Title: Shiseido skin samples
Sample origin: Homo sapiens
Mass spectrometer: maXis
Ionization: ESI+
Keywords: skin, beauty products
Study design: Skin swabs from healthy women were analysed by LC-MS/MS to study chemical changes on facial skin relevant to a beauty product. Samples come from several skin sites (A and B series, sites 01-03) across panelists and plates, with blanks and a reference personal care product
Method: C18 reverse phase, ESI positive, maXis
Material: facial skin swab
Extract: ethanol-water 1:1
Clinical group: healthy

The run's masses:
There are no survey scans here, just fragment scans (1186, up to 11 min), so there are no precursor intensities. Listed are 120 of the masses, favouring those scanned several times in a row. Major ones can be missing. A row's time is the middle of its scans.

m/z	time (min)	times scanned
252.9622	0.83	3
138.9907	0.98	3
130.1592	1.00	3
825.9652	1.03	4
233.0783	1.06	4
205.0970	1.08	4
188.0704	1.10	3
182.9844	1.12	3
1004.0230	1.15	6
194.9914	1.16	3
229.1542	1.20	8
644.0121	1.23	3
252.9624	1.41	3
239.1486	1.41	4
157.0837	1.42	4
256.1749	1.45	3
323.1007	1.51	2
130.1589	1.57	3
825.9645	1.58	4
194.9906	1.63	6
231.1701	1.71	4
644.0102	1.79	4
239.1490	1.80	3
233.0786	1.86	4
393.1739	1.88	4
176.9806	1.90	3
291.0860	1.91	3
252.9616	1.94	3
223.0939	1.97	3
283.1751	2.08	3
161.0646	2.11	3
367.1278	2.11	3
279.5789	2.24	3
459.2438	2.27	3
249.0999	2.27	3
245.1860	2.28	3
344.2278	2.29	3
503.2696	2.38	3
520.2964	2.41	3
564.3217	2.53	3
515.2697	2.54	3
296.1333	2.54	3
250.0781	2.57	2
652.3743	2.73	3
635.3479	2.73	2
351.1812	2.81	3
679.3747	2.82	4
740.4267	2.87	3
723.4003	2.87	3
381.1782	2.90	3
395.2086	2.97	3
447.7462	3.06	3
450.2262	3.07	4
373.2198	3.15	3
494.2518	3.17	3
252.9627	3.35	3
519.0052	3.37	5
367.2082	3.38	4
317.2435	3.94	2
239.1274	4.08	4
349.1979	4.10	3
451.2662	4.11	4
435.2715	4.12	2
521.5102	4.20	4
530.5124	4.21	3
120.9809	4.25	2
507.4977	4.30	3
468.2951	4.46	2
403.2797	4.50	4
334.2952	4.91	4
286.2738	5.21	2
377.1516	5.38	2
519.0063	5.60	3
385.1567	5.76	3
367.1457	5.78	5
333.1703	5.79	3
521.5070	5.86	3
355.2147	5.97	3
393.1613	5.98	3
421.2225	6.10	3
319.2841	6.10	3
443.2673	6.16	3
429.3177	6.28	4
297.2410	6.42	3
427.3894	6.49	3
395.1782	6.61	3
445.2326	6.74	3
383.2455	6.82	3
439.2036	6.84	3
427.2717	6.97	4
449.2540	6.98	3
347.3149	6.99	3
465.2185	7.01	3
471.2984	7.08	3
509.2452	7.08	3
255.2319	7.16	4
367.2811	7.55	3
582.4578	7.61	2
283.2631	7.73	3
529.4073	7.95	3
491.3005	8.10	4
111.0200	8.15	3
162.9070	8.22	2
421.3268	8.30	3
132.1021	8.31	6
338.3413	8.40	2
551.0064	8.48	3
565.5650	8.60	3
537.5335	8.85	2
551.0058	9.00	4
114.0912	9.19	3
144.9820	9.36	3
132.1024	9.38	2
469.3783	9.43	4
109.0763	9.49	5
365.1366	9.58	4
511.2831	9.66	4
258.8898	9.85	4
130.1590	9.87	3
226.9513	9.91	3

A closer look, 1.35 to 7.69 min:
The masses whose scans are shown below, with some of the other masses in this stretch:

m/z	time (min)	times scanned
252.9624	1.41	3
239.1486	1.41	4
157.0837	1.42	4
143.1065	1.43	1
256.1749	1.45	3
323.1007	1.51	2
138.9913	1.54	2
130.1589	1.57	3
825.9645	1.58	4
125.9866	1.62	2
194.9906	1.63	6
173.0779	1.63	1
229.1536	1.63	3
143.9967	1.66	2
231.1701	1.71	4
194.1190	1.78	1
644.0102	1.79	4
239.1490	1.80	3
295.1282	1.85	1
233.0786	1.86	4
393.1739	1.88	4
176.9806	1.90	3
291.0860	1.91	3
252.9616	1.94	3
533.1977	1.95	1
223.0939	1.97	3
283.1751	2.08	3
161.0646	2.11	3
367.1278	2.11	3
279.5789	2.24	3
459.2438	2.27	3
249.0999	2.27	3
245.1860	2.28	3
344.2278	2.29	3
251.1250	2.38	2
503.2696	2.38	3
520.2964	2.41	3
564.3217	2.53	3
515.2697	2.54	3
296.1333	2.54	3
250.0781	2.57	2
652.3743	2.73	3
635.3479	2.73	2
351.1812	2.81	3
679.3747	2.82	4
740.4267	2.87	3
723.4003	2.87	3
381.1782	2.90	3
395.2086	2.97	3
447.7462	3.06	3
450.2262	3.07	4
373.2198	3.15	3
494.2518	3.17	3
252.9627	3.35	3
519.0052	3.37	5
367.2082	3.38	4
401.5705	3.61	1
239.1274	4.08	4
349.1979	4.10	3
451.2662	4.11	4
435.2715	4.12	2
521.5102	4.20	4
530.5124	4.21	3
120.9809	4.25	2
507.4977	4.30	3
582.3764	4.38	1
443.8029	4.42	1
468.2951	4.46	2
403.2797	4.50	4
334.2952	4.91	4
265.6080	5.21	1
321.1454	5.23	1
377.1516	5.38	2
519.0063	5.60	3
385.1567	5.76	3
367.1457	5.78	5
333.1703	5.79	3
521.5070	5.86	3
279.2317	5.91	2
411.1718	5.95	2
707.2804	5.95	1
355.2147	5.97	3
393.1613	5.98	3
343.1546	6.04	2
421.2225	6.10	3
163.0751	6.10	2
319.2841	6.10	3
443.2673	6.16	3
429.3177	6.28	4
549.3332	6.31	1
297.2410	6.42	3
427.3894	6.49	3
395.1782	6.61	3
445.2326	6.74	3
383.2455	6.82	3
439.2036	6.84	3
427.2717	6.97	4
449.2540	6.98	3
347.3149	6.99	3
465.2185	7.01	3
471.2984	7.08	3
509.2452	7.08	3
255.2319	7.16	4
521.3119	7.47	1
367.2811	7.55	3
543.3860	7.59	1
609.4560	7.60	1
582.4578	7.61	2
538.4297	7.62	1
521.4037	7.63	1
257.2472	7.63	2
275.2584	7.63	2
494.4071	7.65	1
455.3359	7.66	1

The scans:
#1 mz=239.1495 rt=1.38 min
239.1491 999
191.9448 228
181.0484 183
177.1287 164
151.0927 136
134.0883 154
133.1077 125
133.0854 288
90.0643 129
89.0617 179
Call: Composition C10H23O6+; not identified further. A better scan would help confirm this.

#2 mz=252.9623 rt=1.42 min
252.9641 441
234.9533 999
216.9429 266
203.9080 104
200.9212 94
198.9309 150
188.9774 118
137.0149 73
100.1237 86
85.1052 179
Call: Likely inorganic or metal-containing ion.

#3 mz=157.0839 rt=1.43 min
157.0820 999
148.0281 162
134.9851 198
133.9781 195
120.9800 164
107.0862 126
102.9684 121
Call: Best ion formula, uncertain: C6H14NaO3+. A better scan would help confirm this.

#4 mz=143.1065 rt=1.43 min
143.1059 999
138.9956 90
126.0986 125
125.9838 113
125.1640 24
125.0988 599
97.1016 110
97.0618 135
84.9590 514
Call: Composition C8H15O2+; not identified further. A better scan would help confirm this.

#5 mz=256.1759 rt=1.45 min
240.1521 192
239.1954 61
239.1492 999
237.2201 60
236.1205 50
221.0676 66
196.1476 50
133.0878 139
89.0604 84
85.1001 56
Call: Likely pentaethylene glycol, OCCOCCOCCOCCOCCO (C10H22O6, [M+NH4]+). A better scan would help confirm this.
Peak formulas, by exact mass: 85.1001: C6H13+; 89.0604: C4H9O2+ (*CCOCCO); 133.0878: C6H13O3+ (*CCOCCOCCO); 239.1492: C10H23O6+ (NH3 lost)
Chance of each structure for C10H22O6 [M+NH4]+: pentaethylene glycol, OCCOCCOCCOCCOCCO, p=82%; none of these, p=18%

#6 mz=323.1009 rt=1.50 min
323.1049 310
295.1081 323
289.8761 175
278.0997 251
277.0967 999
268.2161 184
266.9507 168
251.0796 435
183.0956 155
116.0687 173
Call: Best ion formula, uncertain: C18H15N2O4+. A better scan would help confirm this.

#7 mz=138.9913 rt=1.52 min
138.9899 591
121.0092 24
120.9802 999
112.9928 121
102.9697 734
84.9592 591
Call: Reads as calcium adduct ion (CaCH7O5+).

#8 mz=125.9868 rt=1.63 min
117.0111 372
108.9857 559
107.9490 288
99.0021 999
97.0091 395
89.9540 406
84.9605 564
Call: Likely inorganic or metal-containing ion. A better scan would help confirm this.

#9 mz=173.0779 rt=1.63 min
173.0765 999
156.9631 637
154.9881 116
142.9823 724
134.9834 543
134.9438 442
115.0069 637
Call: Best ion formula, uncertain: C6H14NaO4+. This ion alone may not settle the call. Much of the strong signal is not assigned to this ion.

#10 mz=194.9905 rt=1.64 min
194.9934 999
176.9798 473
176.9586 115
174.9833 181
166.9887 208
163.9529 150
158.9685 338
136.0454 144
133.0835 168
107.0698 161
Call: Losses from the precursor: H2O to 176.9798, HF to 174.9833, 2 H2O to 158.9685. No formula scored well. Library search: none.

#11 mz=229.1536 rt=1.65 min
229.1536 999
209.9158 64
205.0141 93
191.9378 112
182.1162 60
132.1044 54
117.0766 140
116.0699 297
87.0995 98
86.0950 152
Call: C11H21N2O3+; most likely C11H20N2O3 as [M+H]+. No structure assigned.

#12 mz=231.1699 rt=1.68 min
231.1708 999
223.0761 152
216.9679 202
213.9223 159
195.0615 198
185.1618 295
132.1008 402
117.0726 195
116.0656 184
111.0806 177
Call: Best ion formula, uncertain: C11H23N2O3+. A better scan would help confirm this.

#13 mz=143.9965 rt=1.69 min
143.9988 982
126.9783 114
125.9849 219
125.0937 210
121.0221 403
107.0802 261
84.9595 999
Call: Reads as calcium adduct ion (CaC3H6NO3+). A better scan would help confirm this.

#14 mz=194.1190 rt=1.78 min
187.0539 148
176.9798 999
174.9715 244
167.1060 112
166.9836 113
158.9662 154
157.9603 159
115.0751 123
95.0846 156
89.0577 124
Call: Best ion formula, uncertain: C11H16NO2+. Much of the strong signal is not assigned to this ion.

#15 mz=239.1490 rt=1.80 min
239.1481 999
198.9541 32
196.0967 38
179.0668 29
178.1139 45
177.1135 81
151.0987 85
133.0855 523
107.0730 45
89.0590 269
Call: Likely pentaethylene glycol, OCCOCCOCCOCCOCCO (C10H22O6, [M+H]+). Likely class: Organooxygen compounds. A better scan would help confirm this.
Peak formulas, by exact mass: 89.0590: C4H9O2+ (*CCOCCO); 133.0855: C6H13O3+ (*CCOCCOCCO); 177.1135: C8H17O4+ (*CCOCCOCCOCCO); 239.1481: precursor
Chance of each structure for C10H22O6 [M+H]+: pentaethylene glycol, OCCOCCOCCOCCOCCO, p=86%; none of these, p=14%

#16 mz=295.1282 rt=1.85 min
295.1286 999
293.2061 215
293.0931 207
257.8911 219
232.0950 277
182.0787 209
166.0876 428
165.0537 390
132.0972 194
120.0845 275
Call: Composition C14H19N2O5+; not identified further. A better scan would help confirm this.

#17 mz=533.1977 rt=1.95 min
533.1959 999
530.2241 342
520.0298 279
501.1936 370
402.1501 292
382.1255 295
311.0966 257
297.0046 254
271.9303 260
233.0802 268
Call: No formula scored well. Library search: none.

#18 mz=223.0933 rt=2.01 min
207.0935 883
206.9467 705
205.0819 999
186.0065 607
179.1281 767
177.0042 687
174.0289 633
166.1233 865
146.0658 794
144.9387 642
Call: Losses from the precursor: H2O to 205.0819. No formula scored well. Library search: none.

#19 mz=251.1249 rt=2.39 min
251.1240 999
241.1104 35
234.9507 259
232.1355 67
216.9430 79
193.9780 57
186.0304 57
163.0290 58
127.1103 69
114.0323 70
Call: Best ion formula, uncertain: C12H20NaO4+. A better scan would help confirm this.

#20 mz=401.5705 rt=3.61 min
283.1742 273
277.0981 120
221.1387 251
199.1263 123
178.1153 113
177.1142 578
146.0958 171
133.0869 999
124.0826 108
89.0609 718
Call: Fragments with one fitting formula: 89.0609 C4H9O2+. No formula scored well. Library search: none.

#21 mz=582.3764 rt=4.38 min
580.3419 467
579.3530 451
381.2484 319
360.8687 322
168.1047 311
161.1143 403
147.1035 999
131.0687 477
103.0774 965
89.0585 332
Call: Fragments with one fitting formula: 103.0774 C5H11O2+, 89.0585 C4H9O2+. No formula scored well. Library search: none.

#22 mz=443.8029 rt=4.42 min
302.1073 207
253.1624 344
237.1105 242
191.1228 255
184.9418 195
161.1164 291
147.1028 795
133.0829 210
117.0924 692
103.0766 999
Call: No formula scored well. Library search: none.

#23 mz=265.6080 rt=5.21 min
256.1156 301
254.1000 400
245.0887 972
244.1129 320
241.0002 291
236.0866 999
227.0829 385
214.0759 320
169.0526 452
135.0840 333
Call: No formula scored well. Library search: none.

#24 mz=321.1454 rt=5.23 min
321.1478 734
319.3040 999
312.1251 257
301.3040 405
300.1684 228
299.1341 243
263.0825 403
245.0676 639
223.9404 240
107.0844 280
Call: No formula scored well. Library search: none.

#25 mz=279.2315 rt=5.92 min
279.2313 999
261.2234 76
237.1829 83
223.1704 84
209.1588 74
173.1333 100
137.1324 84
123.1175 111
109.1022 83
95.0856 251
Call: A weak lead: FA 18:3, C18H30O2, [M+H]+.
Peak formulas, by exact mass: 95.0856: C7H11+; 109.1022: C8H13+; 123.1175: C9H15+; 137.1324: C10H17+; 223.1704: C14H23O2+ (C4H8 lost); 237.1829: C15H25O2+ (C3H6 lost); 261.2234: C18H29O+ (H2O lost); 279.2313: precursor

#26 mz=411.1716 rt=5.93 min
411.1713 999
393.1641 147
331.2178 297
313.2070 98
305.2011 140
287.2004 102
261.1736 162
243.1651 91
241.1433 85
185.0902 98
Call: Losses from the precursor: H2O to 393.1641, SO3 to 331.2178. No formula scored well. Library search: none.

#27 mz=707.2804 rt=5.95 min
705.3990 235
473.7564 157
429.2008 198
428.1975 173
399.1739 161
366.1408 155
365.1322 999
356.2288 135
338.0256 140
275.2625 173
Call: [2M+Na]+ of C20H22O5; a weak lead is Di(propylene glycol) dibenzoate, CC(COCC(C)OC(=O)c1ccccc1)OC(=O)c1ccccc1 or something close to it. This ion alone may not settle the call.
Peak formulas, by exact mass: 429.2008: C26H30NaO4+

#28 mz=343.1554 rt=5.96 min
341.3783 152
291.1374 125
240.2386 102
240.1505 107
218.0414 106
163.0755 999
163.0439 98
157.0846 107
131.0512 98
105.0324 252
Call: Appears at about the same time as scan 27, and the two masses fit one molecule, C20H22O5, as [2M+Na]+ there and [M+H]+ here. Likely Di(propylene glycol) dibenzoate, CC(COCC(C)OC(=O)c1ccccc1)OC(=O)c1ccccc1 or a close isomer (C20H22O5, [M+H]+).
Peak formulas, by exact mass: 105.0324: C7H5O+; 157.0846: C8H13O3+; 163.0755: C10H11O2+
Chance of each structure for C20H22O5 [M+H]+: Di(propylene glycol) dibenzoate, CC(COCC(C)OC(=O)c1ccccc1)OC(=O)c1ccccc1, p=44%; 2-(2-benzoyloxypropoxy)propyl benzoate, CC(COC(=O)c1ccccc1)OCC(C)OC(=O)c1ccccc1, p=7%; 3-(3-benzoyloxypropoxy)propyl benzoate, O=C(OCCCOCCCOC(=O)c1ccccc1)c1ccccc1, p=6%; none of these, p=43%

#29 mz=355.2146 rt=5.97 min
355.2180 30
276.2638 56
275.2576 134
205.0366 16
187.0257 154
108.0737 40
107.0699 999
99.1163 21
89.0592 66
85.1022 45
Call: Likely 2-(2-dodecoxyethoxy)ethyl hydrogen sulfate, CCCCCCCCCCCCOCCOCCOS(=O)(=O)O or a close isomer (C16H34O6S, [M+H]+). Likely class: Organic sulfuric acids and derivatives.
Peak formulas, by exact mass: 85.1022: C6H13+; 89.0592: C4H9O2+; 107.0699: C4H11O3+; 275.2576: C16H35O3+ (SO3 lost); 355.2180: precursor

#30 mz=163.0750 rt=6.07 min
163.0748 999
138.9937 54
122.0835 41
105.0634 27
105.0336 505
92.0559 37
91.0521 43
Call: C10H11O2+; most likely C10H10O2 as [M+H]+. No structure assigned.
Peak formulas, by exact mass: 105.0336: C7H5O+ (C3H6O lost); 163.0748: precursor
Chance of each structure for C10H10O2 [M+H]+: 3-methyl-2,4-benzodioxepine, CC1OC=c2ccccc2=CO1, p=22%; Allyl benzoate, C=CCOC(=O)c1ccccc1, p=12%; 1-(7-methoxycyclohepta-1,3,4,6-tetraen-1-yl)ethanone, COC1=CC=C=CC=C1C(C)=O, p=11%; none of these, p=55%

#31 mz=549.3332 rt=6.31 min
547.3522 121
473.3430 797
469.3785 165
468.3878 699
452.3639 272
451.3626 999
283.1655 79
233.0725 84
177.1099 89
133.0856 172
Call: Losses from the precursor: SO3 to 469.3785. No formula scored well. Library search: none.

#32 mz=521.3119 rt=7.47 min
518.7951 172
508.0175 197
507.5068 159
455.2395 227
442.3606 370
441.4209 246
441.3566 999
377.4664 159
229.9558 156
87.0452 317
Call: Losses from the precursor: SO3 to 441.3566. Fragments with one fitting formula: 87.0452 C4H7O2+. No formula scored well. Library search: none.

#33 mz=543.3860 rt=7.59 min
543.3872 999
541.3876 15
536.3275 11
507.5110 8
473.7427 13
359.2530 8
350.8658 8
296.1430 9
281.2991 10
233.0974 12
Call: Composition C28H56NaO8+; not identified further. This ion alone may not settle the call.

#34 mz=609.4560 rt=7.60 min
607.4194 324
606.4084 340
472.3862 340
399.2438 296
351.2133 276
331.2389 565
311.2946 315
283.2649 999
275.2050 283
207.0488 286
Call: Best ion formula, uncertain: C32H65O10+. A better scan would help confirm this. Much of the strong signal is not assigned to this ion.

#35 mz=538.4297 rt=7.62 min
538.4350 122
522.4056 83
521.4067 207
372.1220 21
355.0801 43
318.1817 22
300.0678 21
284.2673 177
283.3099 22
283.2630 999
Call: [M+NH4]+ of C28H56O8; a weak lead is CCCCCCCCCCCCCCCC(=O)OCCOCCOCCOCCOCCOCCO or something close to it. Likely class: Fatty Acyls. A better scan would help confirm this.
Peak formulas, by exact mass: 283.2630: C18H35O2+; 521.4067: C28H57O8+ (NH3 lost); 522.4056: C27H56NO8+ (CH4 lost); 538.4350: precursor

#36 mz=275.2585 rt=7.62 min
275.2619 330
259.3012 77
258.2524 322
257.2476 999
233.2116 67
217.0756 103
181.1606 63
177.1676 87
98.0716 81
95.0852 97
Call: Best ion formula, uncertain: C16H35O3+. This ion alone may not settle the call.
Peak formulas, by exact mass: 95.0852: C7H11+; 233.2116: C13H29O3+ (C3H6 lost); 257.2476: C16H33O2+ (H2O lost)

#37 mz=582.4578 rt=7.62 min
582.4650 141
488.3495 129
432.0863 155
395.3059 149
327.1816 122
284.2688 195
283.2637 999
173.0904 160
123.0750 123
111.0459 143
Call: Composition C30H64NO9+; not identified further. A better scan would help confirm this.

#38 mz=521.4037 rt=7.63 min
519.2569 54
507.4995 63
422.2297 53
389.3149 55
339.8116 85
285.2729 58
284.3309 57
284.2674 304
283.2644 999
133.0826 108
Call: Comes out with scan 35, and the two masses fit one molecule, C28H56O8, as [M+NH4]+ there and [M+H]+ here. [M+H]+ of C28H56O8; a weak lead is CCCCCCCCCCCCCCCC(=O)OCCOCCOCCOCCOCCOCCO or something close to it.
Peak formulas, by exact mass: 283.2644: C18H35O2+

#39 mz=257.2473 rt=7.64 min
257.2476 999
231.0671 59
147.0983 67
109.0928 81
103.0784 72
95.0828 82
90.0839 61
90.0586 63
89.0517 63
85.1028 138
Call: Best ion formula, uncertain: C16H33O2+. May be an in-source fragment.

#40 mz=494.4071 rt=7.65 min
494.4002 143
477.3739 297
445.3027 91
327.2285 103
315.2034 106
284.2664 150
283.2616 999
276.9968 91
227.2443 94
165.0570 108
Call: Best ion formula, uncertain: C26H56NO7+. Much of the strong signal is not assigned to this ion.

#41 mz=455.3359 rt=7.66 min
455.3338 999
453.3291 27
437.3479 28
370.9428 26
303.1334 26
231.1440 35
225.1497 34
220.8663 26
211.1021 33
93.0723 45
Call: Composition C24H48NaO6+; not identified further. This ion alone may not settle the call.

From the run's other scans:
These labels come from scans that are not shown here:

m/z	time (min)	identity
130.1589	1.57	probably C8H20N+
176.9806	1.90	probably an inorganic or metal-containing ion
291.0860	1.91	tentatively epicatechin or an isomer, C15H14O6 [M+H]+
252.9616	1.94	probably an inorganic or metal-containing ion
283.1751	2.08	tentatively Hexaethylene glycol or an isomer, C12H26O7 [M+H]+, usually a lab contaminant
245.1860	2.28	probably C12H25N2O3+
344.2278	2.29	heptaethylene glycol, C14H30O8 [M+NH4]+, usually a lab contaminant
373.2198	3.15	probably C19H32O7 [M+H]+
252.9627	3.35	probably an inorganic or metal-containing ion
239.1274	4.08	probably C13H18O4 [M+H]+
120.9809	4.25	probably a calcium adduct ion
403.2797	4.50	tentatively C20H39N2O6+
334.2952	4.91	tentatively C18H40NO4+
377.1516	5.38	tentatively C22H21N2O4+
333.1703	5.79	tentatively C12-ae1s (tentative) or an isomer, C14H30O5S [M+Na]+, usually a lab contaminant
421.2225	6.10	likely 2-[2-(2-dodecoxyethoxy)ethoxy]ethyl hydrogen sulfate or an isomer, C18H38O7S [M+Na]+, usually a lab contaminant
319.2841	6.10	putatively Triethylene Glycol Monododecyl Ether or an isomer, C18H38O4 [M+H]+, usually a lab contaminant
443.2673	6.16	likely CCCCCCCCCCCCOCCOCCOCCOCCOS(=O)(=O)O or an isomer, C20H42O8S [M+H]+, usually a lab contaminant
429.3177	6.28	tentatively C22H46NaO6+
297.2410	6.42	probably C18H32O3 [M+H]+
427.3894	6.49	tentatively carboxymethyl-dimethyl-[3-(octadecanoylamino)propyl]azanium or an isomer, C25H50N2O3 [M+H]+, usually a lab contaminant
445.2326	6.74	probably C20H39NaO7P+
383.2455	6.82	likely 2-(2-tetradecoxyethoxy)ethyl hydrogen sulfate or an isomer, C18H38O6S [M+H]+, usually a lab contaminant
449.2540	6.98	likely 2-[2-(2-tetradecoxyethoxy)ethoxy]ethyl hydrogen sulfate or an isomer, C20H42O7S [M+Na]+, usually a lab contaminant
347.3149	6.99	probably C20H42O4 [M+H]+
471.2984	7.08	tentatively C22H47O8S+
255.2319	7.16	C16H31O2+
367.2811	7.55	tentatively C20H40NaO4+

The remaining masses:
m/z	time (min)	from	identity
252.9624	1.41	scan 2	probably an inorganic or metal-containing ion
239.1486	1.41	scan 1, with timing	probably [M+H]+ of the molecule that gives 256.1749 (likely pentaethylene glycol), usually a lab contaminant
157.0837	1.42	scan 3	tentatively C6H14NaO3+
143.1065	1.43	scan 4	probably C8H15O2+
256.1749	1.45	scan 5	likely pentaethylene glycol, C10H22O6 [M+NH4]+, usually a lab contaminant
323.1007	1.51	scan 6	tentatively C18H15N2O4+
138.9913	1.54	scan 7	probably a calcium adduct ion
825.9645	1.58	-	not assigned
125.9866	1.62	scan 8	probably an inorganic or metal-containing ion
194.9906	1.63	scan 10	not assigned
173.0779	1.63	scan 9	tentatively C6H14NaO4+ (the spectrum may be mixed)
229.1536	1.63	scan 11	probably C11H20N2O3 [M+H]+
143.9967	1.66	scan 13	probably a calcium adduct ion
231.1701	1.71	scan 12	tentatively C11H23N2O3+
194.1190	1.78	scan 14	tentatively C11H16NO2+ (the spectrum may be mixed)
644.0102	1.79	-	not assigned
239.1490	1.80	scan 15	likely pentaethylene glycol, C10H22O6 [M+H]+, usually a lab contaminant
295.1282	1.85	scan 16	probably C14H19N2O5+
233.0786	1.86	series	probably a PEG-type polymer or detergent, one of a series 44.026 Da apart in neutral mass
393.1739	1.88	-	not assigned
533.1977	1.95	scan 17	not assigned
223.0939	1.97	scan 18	not assigned
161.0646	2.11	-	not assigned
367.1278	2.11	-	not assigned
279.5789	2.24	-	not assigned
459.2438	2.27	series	probably a PEG-type polymer or detergent, one of a series 44.026 Da apart in neutral mass
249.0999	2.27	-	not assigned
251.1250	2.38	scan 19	tentatively C12H20NaO4+
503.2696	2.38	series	probably a PEG-type polymer or detergent, one of a series 44.026 Da apart in neutral mass
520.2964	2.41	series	probably a PEG-type polymer or detergent, one of a series 44.026 Da apart in neutral mass
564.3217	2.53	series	probably a PEG-type polymer or detergent, one of a series 44.026 Da apart in neutral mass
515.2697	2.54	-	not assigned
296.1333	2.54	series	probably a PEG-type polymer or detergent, one of a series 44.026 Da apart in neutral mass
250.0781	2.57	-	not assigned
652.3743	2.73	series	probably a PEG-type polymer or detergent, one of a series 44.026 Da apart in neutral mass
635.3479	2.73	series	probably a PEG-type polymer or detergent, one of a series 44.026 Da apart in neutral mass
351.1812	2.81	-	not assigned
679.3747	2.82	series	probably a PEG-type polymer or detergent, one of a series 44.026 Da apart in neutral mass
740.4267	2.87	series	probably a PEG-type polymer or detergent, one of a series 44.026 Da apart in neutral mass
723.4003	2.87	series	probably a PEG-type polymer or detergent, one of a series 44.026 Da apart in neutral mass
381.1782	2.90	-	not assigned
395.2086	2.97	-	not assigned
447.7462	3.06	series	probably a PEG-type polymer or detergent, one of a series 44.026 Da apart in neutral mass
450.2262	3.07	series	probably a PEG-type polymer or detergent, one of a series 44.026 Da apart in neutral mass
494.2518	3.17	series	probably a PEG-type polymer or detergent, one of a series 44.026 Da apart in neutral mass
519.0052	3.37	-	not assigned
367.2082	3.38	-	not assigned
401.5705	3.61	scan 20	not assigned
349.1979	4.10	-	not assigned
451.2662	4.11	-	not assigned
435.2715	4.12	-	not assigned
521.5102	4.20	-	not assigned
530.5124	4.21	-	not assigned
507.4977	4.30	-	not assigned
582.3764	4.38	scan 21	not assigned
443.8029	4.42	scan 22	not assigned
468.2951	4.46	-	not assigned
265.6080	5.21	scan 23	not assigned
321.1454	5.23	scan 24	not assigned
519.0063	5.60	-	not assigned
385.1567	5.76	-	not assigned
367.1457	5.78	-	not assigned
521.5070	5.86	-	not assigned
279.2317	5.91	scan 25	tentatively FA 18:3, C18H30O2 [M+H]+
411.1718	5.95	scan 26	not assigned
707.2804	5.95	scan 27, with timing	probably [2M+Na]+ of the molecule that gives 343.1546 (likely Di(propylene glycol) dibenzoate or an isomer), usually a lab contaminant
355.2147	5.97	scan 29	likely 2-(2-dodecoxyethoxy)ethyl hydrogen sulfate or an isomer, C16H34O6S [M+H]+, usually a lab contaminant
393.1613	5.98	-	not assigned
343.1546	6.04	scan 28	likely Di(propylene glycol) dibenzoate or an isomer, C20H22O5 [M+H]+, usually a lab contaminant
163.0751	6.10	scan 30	probably C10H10O2 [M+H]+
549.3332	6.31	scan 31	not assigned
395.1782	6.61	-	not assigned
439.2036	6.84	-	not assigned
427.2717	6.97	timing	probably [M+H]+ of the molecule that gives 449.2540 (C20H42O7S), usually a lab contaminant
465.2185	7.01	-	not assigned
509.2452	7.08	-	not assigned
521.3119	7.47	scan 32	not assigned
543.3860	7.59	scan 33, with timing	probably [M+Na]+ of the molecule that gives 521.4037 (tentatively CCCCCCCCCCCCCCCC(=O)OCCOCCOCCOCCOCCOCCO or an isomer), usually a lab contaminant
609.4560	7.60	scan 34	tentatively C32H65O10+ (the spectrum may be mixed)
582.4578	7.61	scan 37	probably C30H64NO9+
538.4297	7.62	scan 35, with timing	probably [M+NH4]+ of the molecule that gives 521.4037 (tentatively CCCCCCCCCCCCCCCC(=O)OCCOCCOCCOCCOCCOCCO or an isomer), usually a lab contaminant
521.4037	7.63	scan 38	tentatively CCCCCCCCCCCCCCCC(=O)OCCOCCOCCOCCOCCOCCO or an isomer, C28H56O8 [M+H]+, usually a lab contaminant
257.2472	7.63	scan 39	tentatively C16H33O2+
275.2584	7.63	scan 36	tentatively C16H35O3+
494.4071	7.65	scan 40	tentatively C26H56NO7+ (the spectrum may be mixed)
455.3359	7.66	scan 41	probably C24H48NaO6+

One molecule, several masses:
- At 1.45 min, 2 masses probably come from one molecule, likely pentaethylene glycol (C10H22O6), usually a lab contaminant: 256.1749 [M+NH4]+ and 239.1486 [M+H]+.
- At 6.04 min, 2 masses probably come from one molecule, likely Di(propylene glycol) dibenzoate or an isomer (C20H22O5), usually a lab contaminant: 343.1546 [M+H]+ and 707.2804 [2M+Na]+.
- At 6.98 min, 2 masses probably come from one molecule, likely 2-[2-(2-tetradecoxyethoxy)ethoxy]ethyl hydrogen sulfate or an isomer (C20H42O7S), usually a lab contaminant: 449.2540 [M+Na]+ and 427.2717 [M+H]+.
- At 7.63 min, 3 masses probably come from one molecule, tentatively CCCCCCCCCCCCCCCC(=O)OCCOCCOCCOCCOCCOCCO or an isomer (C28H56O8), usually a lab contaminant: 521.4037 [M+H]+, 543.3860 [M+Na]+ and 538.4297 [M+NH4]+.